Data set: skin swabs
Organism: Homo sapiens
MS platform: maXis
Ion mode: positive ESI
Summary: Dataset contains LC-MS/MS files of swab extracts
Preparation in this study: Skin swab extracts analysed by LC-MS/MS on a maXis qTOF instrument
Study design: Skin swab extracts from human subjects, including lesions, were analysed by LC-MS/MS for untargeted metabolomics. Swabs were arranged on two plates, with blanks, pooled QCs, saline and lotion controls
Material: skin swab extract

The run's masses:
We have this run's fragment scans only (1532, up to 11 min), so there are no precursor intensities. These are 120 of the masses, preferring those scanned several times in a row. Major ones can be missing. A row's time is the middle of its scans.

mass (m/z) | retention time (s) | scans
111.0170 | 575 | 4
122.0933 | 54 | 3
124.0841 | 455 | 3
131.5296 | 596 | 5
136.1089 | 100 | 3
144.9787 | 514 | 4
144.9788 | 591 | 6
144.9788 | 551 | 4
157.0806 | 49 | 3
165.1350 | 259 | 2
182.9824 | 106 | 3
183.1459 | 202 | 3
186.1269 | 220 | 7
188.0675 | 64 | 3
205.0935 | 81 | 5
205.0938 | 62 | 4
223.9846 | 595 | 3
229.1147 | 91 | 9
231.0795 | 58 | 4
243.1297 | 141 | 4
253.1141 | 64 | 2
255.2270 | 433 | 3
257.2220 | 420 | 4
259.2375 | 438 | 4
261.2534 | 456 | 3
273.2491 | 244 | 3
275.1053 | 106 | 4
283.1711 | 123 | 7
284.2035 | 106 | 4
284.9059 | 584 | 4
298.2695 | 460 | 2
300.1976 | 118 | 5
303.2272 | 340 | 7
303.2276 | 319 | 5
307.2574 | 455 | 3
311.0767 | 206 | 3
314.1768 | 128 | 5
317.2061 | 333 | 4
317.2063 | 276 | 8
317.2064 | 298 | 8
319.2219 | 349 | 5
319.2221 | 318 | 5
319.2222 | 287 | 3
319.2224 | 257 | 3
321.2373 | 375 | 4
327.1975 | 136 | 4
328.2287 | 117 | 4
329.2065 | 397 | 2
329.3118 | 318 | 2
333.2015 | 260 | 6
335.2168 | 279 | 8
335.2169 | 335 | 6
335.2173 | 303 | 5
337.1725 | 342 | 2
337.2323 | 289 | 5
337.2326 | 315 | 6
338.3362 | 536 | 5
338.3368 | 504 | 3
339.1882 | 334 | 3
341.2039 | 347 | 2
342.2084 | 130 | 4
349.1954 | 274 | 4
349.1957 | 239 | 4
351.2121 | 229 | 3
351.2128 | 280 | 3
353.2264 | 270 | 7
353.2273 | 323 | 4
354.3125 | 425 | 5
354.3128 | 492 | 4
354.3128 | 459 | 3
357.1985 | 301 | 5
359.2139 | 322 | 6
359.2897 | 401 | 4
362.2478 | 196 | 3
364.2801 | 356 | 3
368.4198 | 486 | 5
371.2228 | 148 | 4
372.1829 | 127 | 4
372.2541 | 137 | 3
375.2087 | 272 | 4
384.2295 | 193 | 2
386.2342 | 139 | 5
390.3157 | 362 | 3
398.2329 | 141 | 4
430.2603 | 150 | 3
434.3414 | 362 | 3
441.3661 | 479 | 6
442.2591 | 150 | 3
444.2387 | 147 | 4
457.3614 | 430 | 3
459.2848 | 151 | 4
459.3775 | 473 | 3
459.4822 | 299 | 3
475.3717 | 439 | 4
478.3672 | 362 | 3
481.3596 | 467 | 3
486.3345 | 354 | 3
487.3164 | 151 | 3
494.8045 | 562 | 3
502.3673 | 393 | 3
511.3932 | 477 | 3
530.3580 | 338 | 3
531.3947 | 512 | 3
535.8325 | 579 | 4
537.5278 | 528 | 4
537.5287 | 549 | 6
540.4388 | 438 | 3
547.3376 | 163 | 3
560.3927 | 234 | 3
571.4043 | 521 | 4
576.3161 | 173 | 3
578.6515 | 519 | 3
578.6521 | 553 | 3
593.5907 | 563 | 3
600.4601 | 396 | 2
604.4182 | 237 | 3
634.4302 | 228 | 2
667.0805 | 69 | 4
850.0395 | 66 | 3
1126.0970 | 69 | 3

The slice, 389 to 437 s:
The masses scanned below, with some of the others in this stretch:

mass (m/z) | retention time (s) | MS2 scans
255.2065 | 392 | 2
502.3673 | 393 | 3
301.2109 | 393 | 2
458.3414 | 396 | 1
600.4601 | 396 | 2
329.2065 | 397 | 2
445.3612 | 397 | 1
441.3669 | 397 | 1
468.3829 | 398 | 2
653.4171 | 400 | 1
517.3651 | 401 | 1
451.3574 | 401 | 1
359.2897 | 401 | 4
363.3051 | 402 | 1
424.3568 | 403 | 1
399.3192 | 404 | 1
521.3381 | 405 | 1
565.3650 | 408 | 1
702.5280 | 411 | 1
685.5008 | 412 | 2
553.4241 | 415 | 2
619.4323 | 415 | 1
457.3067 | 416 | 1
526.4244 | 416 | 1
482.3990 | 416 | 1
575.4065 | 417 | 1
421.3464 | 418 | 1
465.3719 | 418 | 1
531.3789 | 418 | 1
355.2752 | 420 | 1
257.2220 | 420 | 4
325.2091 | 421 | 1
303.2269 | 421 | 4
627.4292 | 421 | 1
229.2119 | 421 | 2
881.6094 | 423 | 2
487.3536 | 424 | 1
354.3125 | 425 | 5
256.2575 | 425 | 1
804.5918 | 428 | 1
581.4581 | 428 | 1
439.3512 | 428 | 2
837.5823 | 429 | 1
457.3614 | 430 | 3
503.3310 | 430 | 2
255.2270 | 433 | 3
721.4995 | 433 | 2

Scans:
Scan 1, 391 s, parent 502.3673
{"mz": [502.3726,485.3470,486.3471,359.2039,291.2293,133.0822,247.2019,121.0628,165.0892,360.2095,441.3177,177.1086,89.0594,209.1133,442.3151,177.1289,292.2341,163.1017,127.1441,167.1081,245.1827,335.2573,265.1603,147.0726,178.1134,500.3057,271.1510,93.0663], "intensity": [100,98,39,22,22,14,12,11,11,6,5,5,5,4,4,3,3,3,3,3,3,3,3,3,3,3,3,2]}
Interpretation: Tentative composition C27H52NO7+. A better scan would help confirm this. Confidence 0.72.
Fragment ions:
121.0628 = C8H9O+
165.0892 = C10H13O2+
359.2039 = C18H31O7+
441.3177 = C25H45O6+ (C2H7NO lost)
442.3151 = C24H44NO6+ (C3H8O lost)
485.3470 = C27H49O7+ (NH3 lost)
486.3471 = C26H48NO7+ (CH4 lost)
502.3726 = C27H52NO7+ (precursor)

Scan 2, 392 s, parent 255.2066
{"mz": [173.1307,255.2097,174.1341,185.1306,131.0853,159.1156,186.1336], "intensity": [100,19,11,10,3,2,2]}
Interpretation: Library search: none. Formula candidates: C14H27N2O2+ 0.73.

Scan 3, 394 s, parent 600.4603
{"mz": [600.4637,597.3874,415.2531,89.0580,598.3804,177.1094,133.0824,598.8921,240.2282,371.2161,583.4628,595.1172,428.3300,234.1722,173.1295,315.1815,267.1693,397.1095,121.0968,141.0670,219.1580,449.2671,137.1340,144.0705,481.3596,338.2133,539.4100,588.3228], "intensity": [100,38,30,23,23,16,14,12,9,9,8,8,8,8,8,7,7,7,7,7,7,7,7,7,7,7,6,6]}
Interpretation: Tentative composition C30H66NO10+. A better scan would help confirm this.

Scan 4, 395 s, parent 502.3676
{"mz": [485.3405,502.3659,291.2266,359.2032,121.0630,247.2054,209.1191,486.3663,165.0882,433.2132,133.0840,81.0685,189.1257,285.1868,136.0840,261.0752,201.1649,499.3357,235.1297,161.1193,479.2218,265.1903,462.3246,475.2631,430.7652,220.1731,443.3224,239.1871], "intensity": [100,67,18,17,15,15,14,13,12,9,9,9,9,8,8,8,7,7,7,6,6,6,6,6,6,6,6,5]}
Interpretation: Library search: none. Formula candidates: C26H52N3O4S+ 0.23. Neutral losses: NH3 to 485.3405.

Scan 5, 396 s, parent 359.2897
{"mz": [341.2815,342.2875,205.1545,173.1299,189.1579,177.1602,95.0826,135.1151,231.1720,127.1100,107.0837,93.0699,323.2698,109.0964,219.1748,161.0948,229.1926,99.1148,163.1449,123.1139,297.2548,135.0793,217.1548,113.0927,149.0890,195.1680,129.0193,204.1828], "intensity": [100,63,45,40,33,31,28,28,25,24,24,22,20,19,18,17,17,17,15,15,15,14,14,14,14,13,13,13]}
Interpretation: Tentative composition C24H39O2+. A better scan would help confirm this. Confidence 0.55.
Fragment ions:
93.0699 = C7H9+
107.0837 = C8H11+
127.1100 = C8H15O+
135.0793 = C9H11O+
135.1151 = C10H15+
161.0948 = C11H13O+
219.1748 = C15H23O+
229.1926 = C17H25+
231.1720 = C16H23O+
297.2548 = C22H33+ (C2H6O2 lost)
323.2698 = C24H35+ (2 H2O lost)
341.2815 = C24H37O+ (H2O lost)

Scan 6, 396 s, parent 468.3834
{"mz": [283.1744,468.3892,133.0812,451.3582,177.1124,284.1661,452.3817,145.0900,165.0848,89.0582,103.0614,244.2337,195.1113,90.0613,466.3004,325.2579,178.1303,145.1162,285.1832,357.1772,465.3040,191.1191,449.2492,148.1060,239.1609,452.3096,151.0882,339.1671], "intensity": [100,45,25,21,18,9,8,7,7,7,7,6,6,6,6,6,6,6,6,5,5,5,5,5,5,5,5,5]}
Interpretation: C24H54NO7+; most likely C24H50O7 as [M+NH4]+. No structure assigned. Confidence 0.89. Class: Organooxygen compounds. A better scan would help confirm this.
Fragment ions:
283.1744 = C12H27O7+
451.3582 = C24H51O7+ (NH3 lost)
468.3892 = C24H54NO7+ (precursor)
Candidates for C24H50O7 [M+NH4]+, with the chance of each:
41% Hexaethylene glycol monododecyl ether, CCCCCCCCCCCCOCCOCCOCCOCCOCCOCCO
4% CCCCCCCCCCC(C)OCCOCCOCCOCCOCCOCCO (in silico)
3% CCCCCCCC(CCCC)OCCOCCOCCOCCOCCOCCO
52% not listed

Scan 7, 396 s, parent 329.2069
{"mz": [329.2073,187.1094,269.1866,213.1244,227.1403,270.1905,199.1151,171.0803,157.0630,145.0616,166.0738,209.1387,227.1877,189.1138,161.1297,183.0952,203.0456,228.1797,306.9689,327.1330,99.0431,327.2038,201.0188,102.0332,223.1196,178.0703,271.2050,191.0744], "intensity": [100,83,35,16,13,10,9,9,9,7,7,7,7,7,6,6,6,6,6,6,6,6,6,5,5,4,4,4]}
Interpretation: C21H29O3+; most likely C21H28O3 as [M+H]+. No structure assigned. A better scan would help confirm this. Confidence 0.74.
Fragment ions:
99.0431 = C5H7O2+
157.0630 = C11H9O+
171.0803 = C12H11O+
187.1094 = C13H15O+
227.1403 = C16H19O+
269.1866 = C19H25O+ (C2H4O2 lost)
271.2050 = C19H27O+ (C2H2O2 lost)
Candidates, with the chance of each:
24% methyl 7-oxodehydroabietate, COC(=O)C1(C)CCCC2(C)c3ccc(C(C)C)cc3C(=O)CC12 as [M+H]+
7% CCC1(C(=O)O)CCCC2(C)c3ccc(C(C)C)cc3C(=O)CC12 as [M+H]+
4% COC(=O)C1(C)CCCC2(C)c3ccc(C(C)C)cc3C(OO)CC12 as [M+H-H2O]+
65% not listed

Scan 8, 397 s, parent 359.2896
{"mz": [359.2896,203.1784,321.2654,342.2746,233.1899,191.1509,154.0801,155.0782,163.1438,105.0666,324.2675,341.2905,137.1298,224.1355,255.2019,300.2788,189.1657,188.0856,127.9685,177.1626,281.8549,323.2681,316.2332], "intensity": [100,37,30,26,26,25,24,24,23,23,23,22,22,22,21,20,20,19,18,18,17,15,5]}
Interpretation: Tentative composition C24H39O2+. A better scan would help confirm this. Much of the strong signal is not assigned to this ion.

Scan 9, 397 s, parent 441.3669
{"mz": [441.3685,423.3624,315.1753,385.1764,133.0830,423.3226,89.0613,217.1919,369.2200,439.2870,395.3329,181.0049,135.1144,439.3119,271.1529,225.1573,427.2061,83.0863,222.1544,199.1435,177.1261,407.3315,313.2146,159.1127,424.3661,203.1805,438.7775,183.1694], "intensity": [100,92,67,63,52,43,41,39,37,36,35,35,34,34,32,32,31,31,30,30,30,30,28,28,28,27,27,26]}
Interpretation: Tentative composition C30H49O2+. A better scan would help confirm this. Much of the strong signal is not assigned to this ion.

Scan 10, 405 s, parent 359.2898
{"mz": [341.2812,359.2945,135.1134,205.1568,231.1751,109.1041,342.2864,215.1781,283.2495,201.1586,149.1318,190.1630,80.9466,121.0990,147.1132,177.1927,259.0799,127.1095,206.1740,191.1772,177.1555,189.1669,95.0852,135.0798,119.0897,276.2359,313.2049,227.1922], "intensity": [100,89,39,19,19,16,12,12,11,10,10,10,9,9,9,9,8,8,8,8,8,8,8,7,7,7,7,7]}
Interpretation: Ion formula C24H39O2+; adduct and structure open. A better scan would help confirm this. Confidence 0.94.
Fragment ions:
95.0852 = C7H11+
135.0798 = C9H11O+
149.1318 = C11H17+
191.1772 = C14H23+
205.1568 = C14H21O+
215.1781 = C16H23+
231.1751 = C16H23O+
341.2812 = C24H37O+ (H2O lost)
359.2945 = C24H39O2+ (precursor)

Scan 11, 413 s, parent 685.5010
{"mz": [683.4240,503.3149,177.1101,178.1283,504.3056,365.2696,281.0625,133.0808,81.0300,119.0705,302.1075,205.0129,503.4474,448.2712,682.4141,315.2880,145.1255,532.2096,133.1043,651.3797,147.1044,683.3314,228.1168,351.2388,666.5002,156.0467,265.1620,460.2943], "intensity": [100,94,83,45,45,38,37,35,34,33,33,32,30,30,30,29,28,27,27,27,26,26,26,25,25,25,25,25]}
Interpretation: Tentative composition C35H73O12+. A better scan would help confirm this. Much of the strong signal is not assigned to this ion.

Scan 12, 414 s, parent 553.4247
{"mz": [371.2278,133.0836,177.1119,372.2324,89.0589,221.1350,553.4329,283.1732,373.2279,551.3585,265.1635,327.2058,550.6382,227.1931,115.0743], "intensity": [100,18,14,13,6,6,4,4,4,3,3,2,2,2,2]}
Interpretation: Tentative composition C29H61O9+. A better scan would help confirm this. Confidence 0.59.
Fragment ions:
89.0589 = C4H9O2+
177.1119 = C8H17O4+
283.1732 = C12H27O7+
371.2278 = C16H35O9+
553.4329 = C29H61O9+ (precursor)
Candidates for C29H60O9 [M+H]+, with the chance of each:
19% CCCCCCCCCCCCCOCCOCCOCCOCCOCCOCCOCCOCCO
3% CC(C)CCCCCCCCCCOCCOCCOCCOCCOCCOCCOCCOCCO
78% not listed

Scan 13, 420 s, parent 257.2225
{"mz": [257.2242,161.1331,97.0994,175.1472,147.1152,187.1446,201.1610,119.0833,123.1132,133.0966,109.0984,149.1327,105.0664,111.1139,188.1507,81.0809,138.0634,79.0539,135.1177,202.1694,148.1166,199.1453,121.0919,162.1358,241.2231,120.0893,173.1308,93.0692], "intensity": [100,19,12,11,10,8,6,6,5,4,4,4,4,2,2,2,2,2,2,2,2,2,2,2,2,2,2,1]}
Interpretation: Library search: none. Formula candidates: C14H29N2O2+ 0.28. Neutral losses: C4H8 to 201.1610. Low-mass fragments fit 135.1177 C10H15+, 97.0994 C7H13+.

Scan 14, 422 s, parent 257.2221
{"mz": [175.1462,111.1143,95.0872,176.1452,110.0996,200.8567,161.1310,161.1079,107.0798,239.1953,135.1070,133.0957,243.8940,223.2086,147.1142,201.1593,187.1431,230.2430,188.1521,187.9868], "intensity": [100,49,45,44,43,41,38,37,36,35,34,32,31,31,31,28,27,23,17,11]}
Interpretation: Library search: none. No formula scored well. Neutral losses: C4H8 to 201.1593. Low-mass fragments fit 107.0798 C3H11N2O2+, 95.0872 C7H11+.

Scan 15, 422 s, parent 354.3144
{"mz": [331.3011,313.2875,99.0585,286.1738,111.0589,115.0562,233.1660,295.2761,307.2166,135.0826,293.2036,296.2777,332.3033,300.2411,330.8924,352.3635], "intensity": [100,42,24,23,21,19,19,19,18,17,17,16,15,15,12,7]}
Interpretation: Tentative composition C23H41NNa+. Another ion of the same compound would help confirm this. Much of the strong signal is not assigned to this ion.

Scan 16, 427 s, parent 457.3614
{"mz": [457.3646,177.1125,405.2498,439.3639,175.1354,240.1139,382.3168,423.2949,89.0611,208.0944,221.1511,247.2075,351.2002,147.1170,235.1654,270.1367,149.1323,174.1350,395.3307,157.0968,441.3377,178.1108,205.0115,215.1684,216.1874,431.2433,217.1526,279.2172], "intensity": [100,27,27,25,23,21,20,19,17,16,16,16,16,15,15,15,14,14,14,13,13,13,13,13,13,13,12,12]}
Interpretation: Tentative composition C30H49O3+. A better scan would help confirm this. Much of the strong signal is not assigned to this ion.

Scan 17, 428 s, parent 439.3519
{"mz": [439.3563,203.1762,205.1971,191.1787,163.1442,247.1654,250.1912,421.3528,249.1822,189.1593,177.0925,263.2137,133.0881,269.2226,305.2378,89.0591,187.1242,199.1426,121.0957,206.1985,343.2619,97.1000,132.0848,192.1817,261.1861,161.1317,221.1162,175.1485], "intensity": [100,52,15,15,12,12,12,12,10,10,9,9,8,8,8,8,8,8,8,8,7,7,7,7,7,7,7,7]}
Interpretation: Tentative composition C30H47O2+. A better scan would help confirm this.

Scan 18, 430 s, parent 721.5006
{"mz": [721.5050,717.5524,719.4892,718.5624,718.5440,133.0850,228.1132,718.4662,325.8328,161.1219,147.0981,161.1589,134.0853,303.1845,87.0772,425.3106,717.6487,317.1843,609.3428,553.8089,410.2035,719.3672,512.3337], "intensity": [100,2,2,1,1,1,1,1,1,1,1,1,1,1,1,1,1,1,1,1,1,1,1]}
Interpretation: Tentative composition C36H74NaO12+. Another ion of the same compound would help confirm this.

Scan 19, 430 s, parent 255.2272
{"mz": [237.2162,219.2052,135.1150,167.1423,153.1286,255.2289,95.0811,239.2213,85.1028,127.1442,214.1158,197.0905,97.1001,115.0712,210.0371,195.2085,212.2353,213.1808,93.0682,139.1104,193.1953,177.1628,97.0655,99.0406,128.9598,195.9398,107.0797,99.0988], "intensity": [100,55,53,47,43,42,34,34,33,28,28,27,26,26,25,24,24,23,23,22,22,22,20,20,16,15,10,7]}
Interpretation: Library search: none. No formula scored well. Neutral losses: H2O to 237.2162, 2 H2O to 219.2052, C3H6 to 213.1808.

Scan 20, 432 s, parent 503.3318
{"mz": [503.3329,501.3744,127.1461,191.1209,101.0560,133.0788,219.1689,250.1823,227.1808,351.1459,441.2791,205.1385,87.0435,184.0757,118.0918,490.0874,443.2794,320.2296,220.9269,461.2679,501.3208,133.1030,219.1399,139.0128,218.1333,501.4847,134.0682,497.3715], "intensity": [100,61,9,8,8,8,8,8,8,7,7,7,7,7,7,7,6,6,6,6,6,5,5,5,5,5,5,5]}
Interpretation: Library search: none. No formula scored well. Low-mass fragments fit 127.1461 C9H19+, 87.0435 C4H7O2+.

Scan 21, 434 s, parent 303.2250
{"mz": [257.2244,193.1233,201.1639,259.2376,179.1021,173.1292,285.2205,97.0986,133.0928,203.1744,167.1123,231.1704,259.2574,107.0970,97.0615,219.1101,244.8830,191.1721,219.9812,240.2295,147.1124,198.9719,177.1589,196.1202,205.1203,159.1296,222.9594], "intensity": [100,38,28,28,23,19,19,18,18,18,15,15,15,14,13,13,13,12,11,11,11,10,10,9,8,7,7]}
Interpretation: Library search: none. Formula candidates: C15H31N2O4+ 0.10. Neutral losses: CO2 to 259.2376.

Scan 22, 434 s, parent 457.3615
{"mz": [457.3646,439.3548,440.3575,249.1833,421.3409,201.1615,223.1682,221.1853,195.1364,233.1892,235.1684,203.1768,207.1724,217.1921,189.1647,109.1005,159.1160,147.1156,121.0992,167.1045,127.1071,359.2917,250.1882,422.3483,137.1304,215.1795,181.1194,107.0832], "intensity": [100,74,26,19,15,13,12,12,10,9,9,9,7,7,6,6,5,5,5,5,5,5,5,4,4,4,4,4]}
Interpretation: Tentative composition C30H49O3+. A better scan would help confirm this. Confidence 0.90.
Fragment ions:
109.1005 = C8H13+
121.0992 = C9H13+
147.1156 = C11H15+
159.1160 = C12H15+
167.1045 = C10H15O2+
189.1647 = C14H21+
195.1364 = C12H19O2+
201.1615 = C15H21+
203.1768 = C15H23+
207.1724 = C14H23O+
215.1795 = C16H23+
223.1682 = C14H23O2+
233.1892 = C16H25O+
235.1684 = C15H23O2+
249.1833 = C16H25O2+
359.2917 = C24H39O2+ (C6H10O lost)
439.3548 = C30H47O2+ (H2O lost)
457.3646 = C30H49O3+ (precursor)
Candidates for C30H48O3 [M+H]+, with the chance of each:
7% Isomangiferolic acid, CC(=CCCC(C)C1CCC2(C)C3CCC4C(C)(C)C(O)CCC45CC35CCC12C)C(=O)O
4% C=C(C)C1CCC2(C)C(CCC3C4C5OCC4(CCC5(C)C)CCC32C)C1(C)CCC(=O)O
89% not listed

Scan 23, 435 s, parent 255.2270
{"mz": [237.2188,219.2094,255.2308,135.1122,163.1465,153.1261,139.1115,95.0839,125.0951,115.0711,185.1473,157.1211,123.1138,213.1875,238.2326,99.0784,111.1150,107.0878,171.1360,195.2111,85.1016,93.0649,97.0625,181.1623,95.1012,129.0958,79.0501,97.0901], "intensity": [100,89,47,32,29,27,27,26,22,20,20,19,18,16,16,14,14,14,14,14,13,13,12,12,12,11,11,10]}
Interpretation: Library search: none. No formula scored well. Low-mass fragments fit 111.1150 C8H15+.

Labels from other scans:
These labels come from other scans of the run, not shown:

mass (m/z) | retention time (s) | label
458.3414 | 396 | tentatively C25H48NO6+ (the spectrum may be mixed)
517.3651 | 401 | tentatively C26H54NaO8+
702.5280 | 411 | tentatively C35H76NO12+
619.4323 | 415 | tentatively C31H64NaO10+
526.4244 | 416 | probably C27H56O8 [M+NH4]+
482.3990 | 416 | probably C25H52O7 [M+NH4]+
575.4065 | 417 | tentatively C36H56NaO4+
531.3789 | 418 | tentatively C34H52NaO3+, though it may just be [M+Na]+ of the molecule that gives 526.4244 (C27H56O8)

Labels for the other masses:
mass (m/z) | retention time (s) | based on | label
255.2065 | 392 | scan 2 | unknown
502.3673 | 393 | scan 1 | tentatively C27H52NO7+
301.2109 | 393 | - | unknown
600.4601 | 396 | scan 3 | tentatively C30H66NO10+, in a PEG-type series, so probably a contaminant
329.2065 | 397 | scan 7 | probably C21H28O3 [M+H]+
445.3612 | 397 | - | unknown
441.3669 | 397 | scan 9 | tentatively C30H49O2+ (the spectrum may be mixed)
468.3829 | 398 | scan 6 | probably C24H50O7 [M+NH4]+, in a PEG-type series, so probably a contaminant
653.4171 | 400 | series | likely a PEG-type polymer or detergent, in a series with steps of C2H4O
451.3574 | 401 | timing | probably [M+H]+ of the molecule that gives 468.3829 (C24H50O7), in a PEG-type series, so probably a contaminant
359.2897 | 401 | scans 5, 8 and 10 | tentatively C24H39O2+
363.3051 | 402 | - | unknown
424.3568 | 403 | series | likely a PEG-type polymer or detergent, in a series with steps of C2H4O
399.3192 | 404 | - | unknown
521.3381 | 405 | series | likely a PEG-type polymer or detergent, in a series with steps of C2H4O
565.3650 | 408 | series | likely a PEG-type polymer or detergent, in a series with steps of C2H4O
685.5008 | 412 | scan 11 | tentatively C35H73O12+ (the spectrum may be mixed)
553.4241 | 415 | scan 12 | tentatively C29H61O9+
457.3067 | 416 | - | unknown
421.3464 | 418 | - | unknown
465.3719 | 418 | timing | probably [M+H]+ of the molecule that gives 482.3990 (C25H52O7)
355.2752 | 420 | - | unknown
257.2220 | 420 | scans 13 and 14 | unknown
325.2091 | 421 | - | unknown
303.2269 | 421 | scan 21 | unknown
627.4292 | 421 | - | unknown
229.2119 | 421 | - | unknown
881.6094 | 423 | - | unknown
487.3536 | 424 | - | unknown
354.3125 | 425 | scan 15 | tentatively C23H41NNa+ (the spectrum may be mixed)
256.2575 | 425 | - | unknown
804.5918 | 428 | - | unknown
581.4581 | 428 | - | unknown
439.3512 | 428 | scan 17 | tentatively C30H47O2+
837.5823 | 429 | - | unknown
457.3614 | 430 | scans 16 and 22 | tentatively C30H49O3+ (the spectrum may be mixed)
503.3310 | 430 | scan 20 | unknown
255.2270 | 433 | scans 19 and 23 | unknown
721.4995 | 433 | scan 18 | tentatively C36H74NaO12+

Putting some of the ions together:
- At 398 s, 2 masses probably come from one molecule, C24H50O7, in a PEG-type series, so probably a contaminant: 468.3829 [M+NH4]+ and 451.3574 [M+H]+.
- At 416 s, 2 masses probably come from one molecule, C25H52O7: 482.3990 [M+NH4]+ and 465.3719 [M+H]+.